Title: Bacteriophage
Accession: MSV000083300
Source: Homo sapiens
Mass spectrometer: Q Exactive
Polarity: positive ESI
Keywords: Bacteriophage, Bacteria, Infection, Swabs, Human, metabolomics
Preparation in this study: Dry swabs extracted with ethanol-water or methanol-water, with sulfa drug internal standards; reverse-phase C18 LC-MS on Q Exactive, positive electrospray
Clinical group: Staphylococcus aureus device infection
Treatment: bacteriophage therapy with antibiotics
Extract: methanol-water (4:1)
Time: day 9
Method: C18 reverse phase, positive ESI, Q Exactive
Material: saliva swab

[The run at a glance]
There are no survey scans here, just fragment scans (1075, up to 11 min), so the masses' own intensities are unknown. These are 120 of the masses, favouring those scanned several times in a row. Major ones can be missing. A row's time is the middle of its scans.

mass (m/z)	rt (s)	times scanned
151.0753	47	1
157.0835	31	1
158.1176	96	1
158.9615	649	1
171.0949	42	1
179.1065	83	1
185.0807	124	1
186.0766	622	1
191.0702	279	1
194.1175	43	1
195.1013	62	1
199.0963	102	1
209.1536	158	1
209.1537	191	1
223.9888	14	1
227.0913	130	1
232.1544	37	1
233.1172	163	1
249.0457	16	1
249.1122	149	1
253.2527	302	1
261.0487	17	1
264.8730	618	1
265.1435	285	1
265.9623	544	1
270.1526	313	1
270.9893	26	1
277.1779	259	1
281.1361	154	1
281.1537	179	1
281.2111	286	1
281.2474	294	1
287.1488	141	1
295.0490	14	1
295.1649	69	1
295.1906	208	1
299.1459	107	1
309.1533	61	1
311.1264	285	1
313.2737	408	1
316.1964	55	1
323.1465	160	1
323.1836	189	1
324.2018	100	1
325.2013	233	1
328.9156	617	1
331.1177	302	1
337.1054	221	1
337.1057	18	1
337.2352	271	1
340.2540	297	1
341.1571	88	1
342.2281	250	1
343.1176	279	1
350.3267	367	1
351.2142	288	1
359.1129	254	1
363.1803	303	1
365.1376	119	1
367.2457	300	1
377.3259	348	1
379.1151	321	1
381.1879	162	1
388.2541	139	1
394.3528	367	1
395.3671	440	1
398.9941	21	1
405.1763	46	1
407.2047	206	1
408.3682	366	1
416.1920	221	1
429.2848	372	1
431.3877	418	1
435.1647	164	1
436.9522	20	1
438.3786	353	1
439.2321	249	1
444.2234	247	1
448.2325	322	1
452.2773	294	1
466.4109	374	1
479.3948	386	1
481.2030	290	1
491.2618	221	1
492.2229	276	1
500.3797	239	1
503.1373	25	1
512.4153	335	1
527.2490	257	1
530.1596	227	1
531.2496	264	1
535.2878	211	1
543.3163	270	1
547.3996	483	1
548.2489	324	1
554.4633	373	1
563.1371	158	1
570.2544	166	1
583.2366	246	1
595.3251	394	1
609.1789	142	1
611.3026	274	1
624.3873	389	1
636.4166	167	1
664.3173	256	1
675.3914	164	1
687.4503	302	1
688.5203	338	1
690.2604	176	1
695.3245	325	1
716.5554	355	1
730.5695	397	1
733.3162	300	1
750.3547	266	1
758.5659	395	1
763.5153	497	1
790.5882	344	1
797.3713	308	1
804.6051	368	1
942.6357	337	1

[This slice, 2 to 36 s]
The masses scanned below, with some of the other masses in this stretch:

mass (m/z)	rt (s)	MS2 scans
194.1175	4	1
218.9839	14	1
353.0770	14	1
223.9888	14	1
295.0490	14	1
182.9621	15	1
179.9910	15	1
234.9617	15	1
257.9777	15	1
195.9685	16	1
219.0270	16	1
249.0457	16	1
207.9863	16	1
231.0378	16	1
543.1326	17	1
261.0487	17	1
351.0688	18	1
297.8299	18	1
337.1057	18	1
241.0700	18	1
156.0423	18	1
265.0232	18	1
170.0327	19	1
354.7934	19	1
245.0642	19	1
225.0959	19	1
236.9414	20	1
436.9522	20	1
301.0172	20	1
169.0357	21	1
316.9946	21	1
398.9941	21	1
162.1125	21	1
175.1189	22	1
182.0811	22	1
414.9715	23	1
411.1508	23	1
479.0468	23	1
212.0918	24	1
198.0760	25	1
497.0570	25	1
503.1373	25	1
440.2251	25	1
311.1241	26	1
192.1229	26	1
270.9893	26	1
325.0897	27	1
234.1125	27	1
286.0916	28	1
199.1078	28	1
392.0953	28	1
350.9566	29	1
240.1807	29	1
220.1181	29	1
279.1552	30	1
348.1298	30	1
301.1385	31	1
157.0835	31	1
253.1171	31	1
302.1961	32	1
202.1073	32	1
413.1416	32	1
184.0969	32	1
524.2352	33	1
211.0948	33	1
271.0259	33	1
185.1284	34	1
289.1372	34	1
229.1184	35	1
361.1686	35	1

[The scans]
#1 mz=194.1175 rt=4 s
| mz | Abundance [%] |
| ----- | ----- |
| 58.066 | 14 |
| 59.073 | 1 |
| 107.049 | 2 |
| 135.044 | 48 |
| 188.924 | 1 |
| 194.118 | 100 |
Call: C11H16NO2+; most likely C11H16NO2 as [M]+. No structure assigned.
Fragment ions:
m/z 58.066 C3H8N+
m/z 107.049 C7H7O+ (loss of C4H9NO)
m/z 135.044 C8H7O2+ (loss of C3H9N)
m/z 194.118 precursor
Possible structures for C11H16NO2 [M]+ (probability):
(4-carboxyphenyl)methyl-trimethylazanium, C[N+](C)(C)Cc1ccc(C(=O)O)cc1 51%
(3-carboxyphenyl)methyl-trimethylazanium, C[N+](C)(C)Cc1cccc(C(=O)O)c1 6%
something else 43%

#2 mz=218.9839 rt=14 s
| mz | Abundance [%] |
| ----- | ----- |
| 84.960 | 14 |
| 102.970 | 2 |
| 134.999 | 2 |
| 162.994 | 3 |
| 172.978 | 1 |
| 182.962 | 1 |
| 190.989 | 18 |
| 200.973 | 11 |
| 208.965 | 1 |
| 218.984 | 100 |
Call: Likely calcium adduct ion: CaC8H5NO4+.

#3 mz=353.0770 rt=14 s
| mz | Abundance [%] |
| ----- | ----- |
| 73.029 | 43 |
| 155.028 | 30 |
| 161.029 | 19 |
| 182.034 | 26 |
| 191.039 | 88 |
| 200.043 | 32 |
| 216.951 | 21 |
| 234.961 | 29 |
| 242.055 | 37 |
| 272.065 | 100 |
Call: Low-mass fragments fit 73.029 C3H5O2+. Formula: undetermined. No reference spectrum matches.

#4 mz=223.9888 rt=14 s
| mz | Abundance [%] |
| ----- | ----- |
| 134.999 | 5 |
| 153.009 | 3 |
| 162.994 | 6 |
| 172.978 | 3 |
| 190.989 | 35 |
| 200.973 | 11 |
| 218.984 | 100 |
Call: Likely metal adduct ion.

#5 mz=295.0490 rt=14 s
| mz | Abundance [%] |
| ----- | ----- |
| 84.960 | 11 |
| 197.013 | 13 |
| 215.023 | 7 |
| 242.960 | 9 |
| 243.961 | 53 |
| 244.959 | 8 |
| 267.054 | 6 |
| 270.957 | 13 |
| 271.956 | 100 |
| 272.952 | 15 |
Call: Likely inorganic or metal-containing ion.

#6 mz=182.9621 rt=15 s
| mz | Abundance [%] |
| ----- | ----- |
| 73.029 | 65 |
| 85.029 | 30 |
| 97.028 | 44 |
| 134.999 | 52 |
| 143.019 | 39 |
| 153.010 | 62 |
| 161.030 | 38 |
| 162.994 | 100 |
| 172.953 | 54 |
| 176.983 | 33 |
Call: Formula: undetermined. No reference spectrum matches.

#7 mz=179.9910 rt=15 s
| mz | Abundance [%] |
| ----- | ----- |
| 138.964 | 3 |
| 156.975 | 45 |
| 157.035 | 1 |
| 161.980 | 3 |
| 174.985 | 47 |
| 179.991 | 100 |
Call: Likely inorganic or metal-containing ion.

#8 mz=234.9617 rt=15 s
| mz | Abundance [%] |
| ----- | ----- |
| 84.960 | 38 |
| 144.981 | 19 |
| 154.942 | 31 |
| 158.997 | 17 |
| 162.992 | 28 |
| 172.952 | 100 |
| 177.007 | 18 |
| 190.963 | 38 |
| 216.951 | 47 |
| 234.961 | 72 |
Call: Likely inorganic or metal-containing ion.

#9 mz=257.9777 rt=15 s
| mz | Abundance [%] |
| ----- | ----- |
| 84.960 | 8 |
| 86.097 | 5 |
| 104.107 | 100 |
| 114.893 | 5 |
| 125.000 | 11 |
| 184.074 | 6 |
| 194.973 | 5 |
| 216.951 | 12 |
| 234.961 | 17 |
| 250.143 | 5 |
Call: Likely inorganic or metal-containing ion. A better scan would help confirm this.

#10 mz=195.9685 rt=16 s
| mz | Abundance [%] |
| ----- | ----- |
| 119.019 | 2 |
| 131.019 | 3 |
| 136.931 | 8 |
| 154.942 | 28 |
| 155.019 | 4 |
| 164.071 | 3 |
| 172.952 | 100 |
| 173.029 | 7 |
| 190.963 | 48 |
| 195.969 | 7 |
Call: Likely inorganic or metal-containing ion.

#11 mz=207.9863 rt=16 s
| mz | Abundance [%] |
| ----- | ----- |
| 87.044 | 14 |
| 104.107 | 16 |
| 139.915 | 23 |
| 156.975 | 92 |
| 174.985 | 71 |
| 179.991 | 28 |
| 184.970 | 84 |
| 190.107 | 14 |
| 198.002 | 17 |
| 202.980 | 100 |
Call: Likely inorganic or metal-containing ion.

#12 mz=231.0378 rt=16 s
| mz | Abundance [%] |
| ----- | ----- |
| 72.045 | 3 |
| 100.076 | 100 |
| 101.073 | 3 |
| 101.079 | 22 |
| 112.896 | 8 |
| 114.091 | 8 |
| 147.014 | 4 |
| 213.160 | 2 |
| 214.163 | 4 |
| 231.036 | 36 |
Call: Formula: undetermined. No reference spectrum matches.

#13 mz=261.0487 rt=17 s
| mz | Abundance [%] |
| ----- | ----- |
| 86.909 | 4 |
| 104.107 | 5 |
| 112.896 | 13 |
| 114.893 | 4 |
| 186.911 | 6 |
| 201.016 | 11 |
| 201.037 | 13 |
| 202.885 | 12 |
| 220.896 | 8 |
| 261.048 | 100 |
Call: Likely inorganic or metal-containing ion.

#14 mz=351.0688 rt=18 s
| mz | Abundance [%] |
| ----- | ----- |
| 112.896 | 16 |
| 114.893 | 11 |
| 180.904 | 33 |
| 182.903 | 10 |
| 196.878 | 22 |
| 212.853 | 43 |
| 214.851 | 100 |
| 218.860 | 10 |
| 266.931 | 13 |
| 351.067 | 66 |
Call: Likely inorganic or metal-containing ion.

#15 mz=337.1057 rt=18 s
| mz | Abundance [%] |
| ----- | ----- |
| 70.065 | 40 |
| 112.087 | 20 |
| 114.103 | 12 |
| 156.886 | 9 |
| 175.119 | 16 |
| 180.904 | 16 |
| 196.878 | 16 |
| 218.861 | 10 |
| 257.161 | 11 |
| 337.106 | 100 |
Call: Low-mass fragments fit 114.103 C5H12N3+, 112.087 C5H10N3+, 70.065 C4H8N+. Often a marker: 70.065 (proline immonium); isomers are possible. Formula: undetermined. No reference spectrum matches.

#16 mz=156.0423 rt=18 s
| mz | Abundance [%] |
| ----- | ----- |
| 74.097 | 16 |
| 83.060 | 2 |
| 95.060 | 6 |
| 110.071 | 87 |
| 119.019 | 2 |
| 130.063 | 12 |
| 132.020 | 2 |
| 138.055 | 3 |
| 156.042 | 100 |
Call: Tentative composition C3H11NO4P+. This spectrum alone may not be enough to confirm it.

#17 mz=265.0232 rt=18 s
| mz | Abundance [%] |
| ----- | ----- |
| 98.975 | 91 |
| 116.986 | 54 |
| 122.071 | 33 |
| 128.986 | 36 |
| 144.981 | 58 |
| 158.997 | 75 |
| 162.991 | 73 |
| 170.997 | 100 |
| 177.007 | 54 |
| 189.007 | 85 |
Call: Likely calcium adduct ion: CaC7H13O8+.

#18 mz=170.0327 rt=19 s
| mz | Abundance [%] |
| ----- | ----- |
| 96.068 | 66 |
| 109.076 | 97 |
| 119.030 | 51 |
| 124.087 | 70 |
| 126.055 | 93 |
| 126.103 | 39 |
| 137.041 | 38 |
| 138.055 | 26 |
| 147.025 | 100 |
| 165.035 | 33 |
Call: Formula: undetermined. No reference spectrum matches.

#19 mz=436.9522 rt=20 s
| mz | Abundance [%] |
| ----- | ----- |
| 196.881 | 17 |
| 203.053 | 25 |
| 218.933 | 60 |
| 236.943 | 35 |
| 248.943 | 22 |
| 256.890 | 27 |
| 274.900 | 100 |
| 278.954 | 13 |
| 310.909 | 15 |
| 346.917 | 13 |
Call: Likely inorganic or metal-containing ion.

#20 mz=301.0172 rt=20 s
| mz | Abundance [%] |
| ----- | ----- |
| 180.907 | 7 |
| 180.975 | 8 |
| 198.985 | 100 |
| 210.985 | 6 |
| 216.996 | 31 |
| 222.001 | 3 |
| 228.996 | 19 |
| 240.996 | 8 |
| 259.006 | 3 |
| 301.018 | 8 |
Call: Likely inorganic or metal-containing ion. A better scan would help confirm this.

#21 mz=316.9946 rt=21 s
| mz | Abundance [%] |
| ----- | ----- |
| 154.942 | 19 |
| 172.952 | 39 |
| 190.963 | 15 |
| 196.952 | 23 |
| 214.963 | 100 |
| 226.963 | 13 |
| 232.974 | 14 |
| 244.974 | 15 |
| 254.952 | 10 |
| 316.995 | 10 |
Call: Likely inorganic or metal-containing ion.

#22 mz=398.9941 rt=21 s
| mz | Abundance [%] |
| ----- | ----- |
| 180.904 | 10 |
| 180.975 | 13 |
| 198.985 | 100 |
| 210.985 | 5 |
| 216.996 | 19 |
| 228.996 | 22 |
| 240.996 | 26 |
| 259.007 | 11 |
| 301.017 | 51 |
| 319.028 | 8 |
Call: Mass differences fit H3PO4 to 301.017. Formula candidates: C9H13NaO14P+ 0.29. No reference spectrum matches.

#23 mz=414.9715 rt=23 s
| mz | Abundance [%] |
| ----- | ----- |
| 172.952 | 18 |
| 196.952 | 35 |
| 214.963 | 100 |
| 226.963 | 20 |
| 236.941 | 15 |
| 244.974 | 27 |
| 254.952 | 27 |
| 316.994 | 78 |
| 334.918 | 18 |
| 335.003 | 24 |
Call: Likely inorganic or metal-containing ion.

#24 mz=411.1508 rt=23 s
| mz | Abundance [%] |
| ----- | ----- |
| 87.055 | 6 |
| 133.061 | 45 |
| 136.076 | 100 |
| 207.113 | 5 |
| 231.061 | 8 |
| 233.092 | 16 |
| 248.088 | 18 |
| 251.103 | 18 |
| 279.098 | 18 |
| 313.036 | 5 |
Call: [M+H]+ of C17H22N4O8; a weak lead is Tyr-Asp-Asn, NC(=O)CC(NC(=O)C(CC(=O)O)NC(=O)C(N)Cc1ccc(O)cc1)C(=O)O or something close to it. Class: Polypeptides.
Fragment ions:
m/z 87.055 C3H7N2O+
m/z 133.061 C4H9N2O3+
m/z 136.076 C8H10NO+
m/z 207.113 C11H15N2O2+
m/z 231.061 C8H11N2O6+
m/z 233.092 C12H13N2O3+
m/z 248.088 C8H14N3O6+
m/z 251.103 C12H15N2O4+
m/z 279.098 C13H15N2O5+

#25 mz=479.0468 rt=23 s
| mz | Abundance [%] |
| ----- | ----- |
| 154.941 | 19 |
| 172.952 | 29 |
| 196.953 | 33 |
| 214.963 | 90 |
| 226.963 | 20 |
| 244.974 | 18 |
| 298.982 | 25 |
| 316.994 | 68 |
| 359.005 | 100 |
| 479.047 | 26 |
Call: Likely inorganic or metal-containing ion. A better scan would help confirm this.

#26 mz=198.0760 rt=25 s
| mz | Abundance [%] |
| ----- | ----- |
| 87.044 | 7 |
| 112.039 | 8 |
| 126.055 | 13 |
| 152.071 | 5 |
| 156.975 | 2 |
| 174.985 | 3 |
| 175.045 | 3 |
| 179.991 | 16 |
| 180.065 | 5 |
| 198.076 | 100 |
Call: Composition C9H12NO4+; not identified further.
Fragment ions:
m/z 87.044 C4H7O2+
m/z 112.039 C5H6NO2+ (loss of C4H6O2)
m/z 126.055 C6H8NO2+ (loss of C3H4O2)
m/z 152.071 C8H10NO2+ (loss of CH2O2)
m/z 180.065 C9H10NO3+ (loss of H2O)
m/z 198.076 precursor

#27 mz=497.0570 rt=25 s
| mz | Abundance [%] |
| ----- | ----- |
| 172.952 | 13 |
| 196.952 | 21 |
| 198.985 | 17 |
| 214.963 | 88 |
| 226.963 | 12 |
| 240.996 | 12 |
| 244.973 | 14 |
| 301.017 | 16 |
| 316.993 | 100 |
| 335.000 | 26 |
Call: Likely inorganic or metal-containing ion.

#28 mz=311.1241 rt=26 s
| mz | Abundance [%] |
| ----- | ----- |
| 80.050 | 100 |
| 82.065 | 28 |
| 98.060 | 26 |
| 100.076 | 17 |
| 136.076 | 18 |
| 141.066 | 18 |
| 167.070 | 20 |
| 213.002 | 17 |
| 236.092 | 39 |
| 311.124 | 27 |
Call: Tentative composition C14H19N2O6+.
Fragment ions:
m/z 80.050 C5H6N+
m/z 82.065 C5H8N+
m/z 98.060 C5H8NO+
m/z 100.076 C5H10NO+
m/z 136.076 C8H10NO+
m/z 141.066 C6H9N2O2+
m/z 167.070 C9H11O3+
m/z 236.092 C12H14NO4+ (loss of C2H5NO2)
m/z 311.124 precursor

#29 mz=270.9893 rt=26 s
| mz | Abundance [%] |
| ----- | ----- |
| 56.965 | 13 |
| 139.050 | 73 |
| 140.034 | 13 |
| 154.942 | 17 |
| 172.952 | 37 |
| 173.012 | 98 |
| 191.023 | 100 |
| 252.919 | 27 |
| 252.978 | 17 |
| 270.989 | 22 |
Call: Mass differences fit H2O to 252.978, HPO3 to 191.023, H3PO4 to 173.012. Formula: undetermined. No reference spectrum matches.

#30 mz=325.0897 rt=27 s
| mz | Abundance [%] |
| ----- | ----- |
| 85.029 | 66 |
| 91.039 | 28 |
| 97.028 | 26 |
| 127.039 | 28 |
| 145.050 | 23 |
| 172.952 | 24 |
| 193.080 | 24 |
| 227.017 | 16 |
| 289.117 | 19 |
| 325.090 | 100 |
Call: Low-mass fragments fit 145.050 C6H9O4+, 127.039 C6H7O3+, 97.028 C5H5O2+, 91.039 C3H7O3+, 85.029 C4H5O2+. Formula candidates: C13H18NaO8+ 0.17. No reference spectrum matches.

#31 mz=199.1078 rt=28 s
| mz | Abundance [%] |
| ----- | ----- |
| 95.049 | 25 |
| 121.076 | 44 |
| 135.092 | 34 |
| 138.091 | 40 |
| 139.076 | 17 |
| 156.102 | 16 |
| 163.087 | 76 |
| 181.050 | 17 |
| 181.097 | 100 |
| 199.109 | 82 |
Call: C9H15N2O3+; most likely C9H14N2O3 as [M+H]+. No structure assigned. Class: Diazines.
Fragment ions:
m/z 95.049 C6H7O+
m/z 121.076 C7H9N2+ (loss of C2H6O3)
m/z 135.092 C8H11N2+ (loss of CH2O2 + H2O)
m/z 138.091 C8H12NO+ (loss of CH3NO2)
m/z 139.076 C8H11O2+ (loss of CH4N2O)
m/z 156.102 C8H14NO2+ (loss of HNCO)
m/z 163.087 C9H11N2O+ (loss of 2 H2O)
m/z 181.097 C9H13N2O2+ (loss of H2O)
m/z 199.109 precursor
Possible structures for C9H14N2O3 [M+H]+ (probability):
2-Methyl-3-(2',3',4'-trihydroxybutyl)pyrazine, Cc1nccnc1CC(O)C(O)CO 25%
4-(6-methylpyrazin-2-yl)butane-1,2,3-triol, Cc1cncc(CC(O)C(O)CO)n1 22%
something else 53%

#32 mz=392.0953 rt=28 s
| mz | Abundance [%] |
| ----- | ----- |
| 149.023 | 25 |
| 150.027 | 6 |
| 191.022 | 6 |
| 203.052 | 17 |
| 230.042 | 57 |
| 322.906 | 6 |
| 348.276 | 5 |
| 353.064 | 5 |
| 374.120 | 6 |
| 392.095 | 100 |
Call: Mass differences fit C6H10O5 to 230.042. Formula: undetermined. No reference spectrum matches.

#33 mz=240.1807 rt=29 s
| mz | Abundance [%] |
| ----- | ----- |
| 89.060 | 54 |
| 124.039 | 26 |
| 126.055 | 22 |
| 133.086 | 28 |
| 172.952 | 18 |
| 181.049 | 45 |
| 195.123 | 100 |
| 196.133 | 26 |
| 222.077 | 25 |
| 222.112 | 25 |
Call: Composition C10H26NO5+; not identified further. A better scan would help confirm this.

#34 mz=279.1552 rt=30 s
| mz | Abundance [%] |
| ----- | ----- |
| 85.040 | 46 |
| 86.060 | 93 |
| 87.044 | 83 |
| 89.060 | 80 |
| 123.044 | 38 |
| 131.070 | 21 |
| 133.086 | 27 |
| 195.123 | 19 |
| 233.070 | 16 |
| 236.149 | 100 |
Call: Tentative composition C11H23N2O6+. Class: Carboxylic acids and derivatives.
Fragment ions:
m/z 85.040 C3H5N2O+
m/z 86.060 C4H8NO+
m/z 87.044 C4H7O2+
m/z 89.060 C4H9O2+
m/z 123.044 C7H7O2+
m/z 131.070 C6H11O3+
m/z 133.086 C6H13O3+
m/z 195.123 C8H19O5+ (loss of C3H4N2O)
m/z 236.149 C10H22NO5+ (loss of HNCO)

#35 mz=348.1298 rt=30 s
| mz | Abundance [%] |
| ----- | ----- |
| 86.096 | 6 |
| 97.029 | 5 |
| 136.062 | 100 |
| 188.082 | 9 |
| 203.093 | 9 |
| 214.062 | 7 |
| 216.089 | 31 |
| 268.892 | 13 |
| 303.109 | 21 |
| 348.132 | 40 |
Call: Tentatively Kinetin Riboside, OCC1OC(n2cnc3c(NCc4ccco4)ncnc32)C(O)C1O (C15H17N5O5, [M+H]+). A better scan would help confirm this.
Fragment ions:
m/z 86.096 C5H12N+
m/z 97.029 C5H5O2+
m/z 136.062 C5H6N5+
m/z 188.082 C10H10N3O+
m/z 203.093 C10H11N4O+
m/z 214.062 C11H8N3O2+
m/z 216.089 C10H10N5O+
m/z 303.109 C14H15N4O4+ (loss of CH3NO)
m/z 348.132 precursor
Possible structures for C15H17N5O5 [M+H]+ (probability):
Kinetin Riboside, OCC1OC(n2cnc3c(NCc4ccco4)ncnc32)C(O)C1O 61%
something else 39%

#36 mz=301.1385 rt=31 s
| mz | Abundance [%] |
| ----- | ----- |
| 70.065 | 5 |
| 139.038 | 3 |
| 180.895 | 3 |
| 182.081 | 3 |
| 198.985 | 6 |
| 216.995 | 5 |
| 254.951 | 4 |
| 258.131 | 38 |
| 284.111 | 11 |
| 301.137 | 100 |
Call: Tentative composition C11H22N2NaO6+. This ion alone may not settle the call.
Fragment ions:
m/z 70.065 C4H8N+
m/z 139.038 C7H7O3+
m/z 182.081 C9H12NO3+
m/z 258.131 C10H21NNaO5+ (loss of HNCO)
m/z 284.111 C11H19NNaO6+ (loss of NH3)
m/z 301.137 precursor

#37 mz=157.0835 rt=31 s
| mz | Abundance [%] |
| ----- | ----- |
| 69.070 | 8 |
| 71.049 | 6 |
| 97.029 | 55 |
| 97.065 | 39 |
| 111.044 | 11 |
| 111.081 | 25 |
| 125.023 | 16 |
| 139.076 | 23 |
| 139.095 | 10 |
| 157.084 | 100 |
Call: Tentative composition C6H14NaO3+. This spectrum alone may not be enough to confirm it.

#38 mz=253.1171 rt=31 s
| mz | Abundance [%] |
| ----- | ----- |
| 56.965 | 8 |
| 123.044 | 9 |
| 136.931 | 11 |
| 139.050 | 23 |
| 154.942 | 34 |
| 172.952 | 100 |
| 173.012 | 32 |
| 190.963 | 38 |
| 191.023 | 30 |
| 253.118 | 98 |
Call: Low-mass fragments fit 139.050 C6H7N2O2+, 123.044 C7H7O2+. Formula: undetermined. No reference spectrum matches.

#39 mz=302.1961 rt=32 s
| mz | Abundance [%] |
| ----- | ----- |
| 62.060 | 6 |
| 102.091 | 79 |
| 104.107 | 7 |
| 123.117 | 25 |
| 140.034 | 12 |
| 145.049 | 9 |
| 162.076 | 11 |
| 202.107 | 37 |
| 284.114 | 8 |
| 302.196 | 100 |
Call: [M+H]+ of C15H27NO5; a weak lead is CC1(C)CC(OC(=O)CCC(=O)O)CC(C)(C)N1CCO or something close to it.
Fragment ions:
m/z 62.060 C2H8NO+
m/z 102.091 C5H12NO+
m/z 104.107 C5H14NO+
m/z 123.117 C9H15+
m/z 140.034 C6H6NO3+
m/z 145.049 C6H9O4+
m/z 162.076 C6H12NO4+
m/z 202.107 C9H16NO4+
m/z 302.196 precursor

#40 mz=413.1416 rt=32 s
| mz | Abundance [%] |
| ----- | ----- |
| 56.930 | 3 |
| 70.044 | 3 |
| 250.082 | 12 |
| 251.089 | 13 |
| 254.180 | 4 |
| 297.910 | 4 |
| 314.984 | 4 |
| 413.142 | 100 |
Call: C17H26NaO10+; most likely C17H26O10 as [M+Na]+. No structure assigned.
Fragment ions:
m/z 250.082 C11H15NaO5+•
m/z 251.089 C11H16NaO5+
m/z 413.142 precursor
Possible structures for C17H26O10 [M+Na]+ (probability):
COc1cc(CC(O)CO)cc(OC)c1OC1OC(CO)C(O)C(O)C1O 35%
something else 65%

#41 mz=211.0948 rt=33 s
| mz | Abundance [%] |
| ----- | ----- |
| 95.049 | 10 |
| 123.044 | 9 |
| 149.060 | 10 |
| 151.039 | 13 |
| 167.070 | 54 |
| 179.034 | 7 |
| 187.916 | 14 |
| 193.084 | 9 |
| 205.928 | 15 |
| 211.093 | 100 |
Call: Tentative composition C9H16NaO4+. A better scan would help confirm this.

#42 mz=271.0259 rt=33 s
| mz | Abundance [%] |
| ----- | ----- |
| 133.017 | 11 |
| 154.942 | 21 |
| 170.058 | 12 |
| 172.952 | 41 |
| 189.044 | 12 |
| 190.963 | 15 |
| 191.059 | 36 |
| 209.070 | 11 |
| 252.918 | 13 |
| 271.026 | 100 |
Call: Mass differences fit HPO3 to 191.059. Formula: undetermined. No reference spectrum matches.

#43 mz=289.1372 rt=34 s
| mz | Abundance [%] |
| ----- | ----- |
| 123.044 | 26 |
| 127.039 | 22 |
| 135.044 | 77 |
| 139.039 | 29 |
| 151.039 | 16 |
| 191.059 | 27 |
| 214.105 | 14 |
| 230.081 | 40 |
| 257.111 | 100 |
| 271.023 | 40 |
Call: Mass differences fit CH4O to 257.111, C2H5NO2 to 214.105. Formula: undetermined. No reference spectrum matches.

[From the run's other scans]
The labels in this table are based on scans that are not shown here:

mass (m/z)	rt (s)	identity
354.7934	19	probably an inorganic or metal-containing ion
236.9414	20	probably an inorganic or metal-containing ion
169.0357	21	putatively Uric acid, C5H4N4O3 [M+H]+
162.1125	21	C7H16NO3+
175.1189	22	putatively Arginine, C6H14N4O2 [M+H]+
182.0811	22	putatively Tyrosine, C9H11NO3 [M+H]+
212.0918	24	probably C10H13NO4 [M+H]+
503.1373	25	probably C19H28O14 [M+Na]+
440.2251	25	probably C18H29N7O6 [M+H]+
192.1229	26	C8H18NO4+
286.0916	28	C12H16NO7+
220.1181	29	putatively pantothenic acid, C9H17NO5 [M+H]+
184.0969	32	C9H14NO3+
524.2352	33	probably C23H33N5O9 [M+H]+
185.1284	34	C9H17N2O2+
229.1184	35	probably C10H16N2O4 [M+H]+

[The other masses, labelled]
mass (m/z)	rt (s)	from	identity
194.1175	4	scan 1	probably C11H16NO2 [M]+
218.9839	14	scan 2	probably a calcium adduct ion
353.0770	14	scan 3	unassigned
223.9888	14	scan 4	probably a metal adduct ion
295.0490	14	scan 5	probably an inorganic or metal-containing ion
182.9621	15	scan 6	unassigned
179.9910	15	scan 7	probably an inorganic or metal-containing ion
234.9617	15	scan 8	probably an inorganic or metal-containing ion
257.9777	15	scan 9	probably an inorganic or metal-containing ion
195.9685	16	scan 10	probably an inorganic or metal-containing ion
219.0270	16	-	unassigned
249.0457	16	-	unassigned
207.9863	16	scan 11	probably an inorganic or metal-containing ion
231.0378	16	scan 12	unassigned
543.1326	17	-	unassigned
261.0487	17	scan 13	probably an inorganic or metal-containing ion
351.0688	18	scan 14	probably an inorganic or metal-containing ion
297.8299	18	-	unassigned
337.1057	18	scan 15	unassigned
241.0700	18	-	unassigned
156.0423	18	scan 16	tentatively C3H11NO4P+
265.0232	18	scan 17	probably a calcium adduct ion
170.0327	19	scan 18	unassigned
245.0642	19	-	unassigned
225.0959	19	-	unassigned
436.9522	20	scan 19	probably an inorganic or metal-containing ion
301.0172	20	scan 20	probably an inorganic or metal-containing ion
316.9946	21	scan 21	probably an inorganic or metal-containing ion
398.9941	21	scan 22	unassigned
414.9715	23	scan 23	probably an inorganic or metal-containing ion
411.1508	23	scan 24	tentatively Tyr-Asp-Asn or an isomer, C17H22N4O8 [M+H]+
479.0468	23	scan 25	probably an inorganic or metal-containing ion
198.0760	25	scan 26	C9H12NO4+
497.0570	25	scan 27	probably an inorganic or metal-containing ion
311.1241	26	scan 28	tentatively C14H19N2O6+
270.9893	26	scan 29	unassigned
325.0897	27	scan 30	unassigned
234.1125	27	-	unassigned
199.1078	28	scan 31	probably C9H14N2O3 [M+H]+
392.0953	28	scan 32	unassigned
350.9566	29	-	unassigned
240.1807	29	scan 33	probably C10H26NO5+
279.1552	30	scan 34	tentatively C11H23N2O6+
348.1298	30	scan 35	tentatively Kinetin Riboside, C15H17N5O5 [M+H]+
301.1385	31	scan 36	tentatively C11H22N2NaO6+
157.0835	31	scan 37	tentatively C6H14NaO3+
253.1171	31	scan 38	unassigned
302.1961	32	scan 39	tentatively CC1(C)CC(OC(=O)CCC(=O)O)CC(C)(C)N1CCO or an isomer, C15H27NO5 [M+H]+, usually a lab contaminant
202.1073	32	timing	probably [M+H-H2O]+ of the molecule that gives 220.1181 (putatively pantothenic acid)
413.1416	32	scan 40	probably C17H26O10 [M+Na]+
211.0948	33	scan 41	tentatively C9H16NaO4+
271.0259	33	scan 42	unassigned
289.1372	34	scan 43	unassigned
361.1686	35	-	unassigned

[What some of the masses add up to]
- At 29 s, 2 masses probably come from one molecule, putatively pantothenic acid (C9H17NO5): 220.1181 [M+H]+ and 202.1073 [M+H-H2O]+.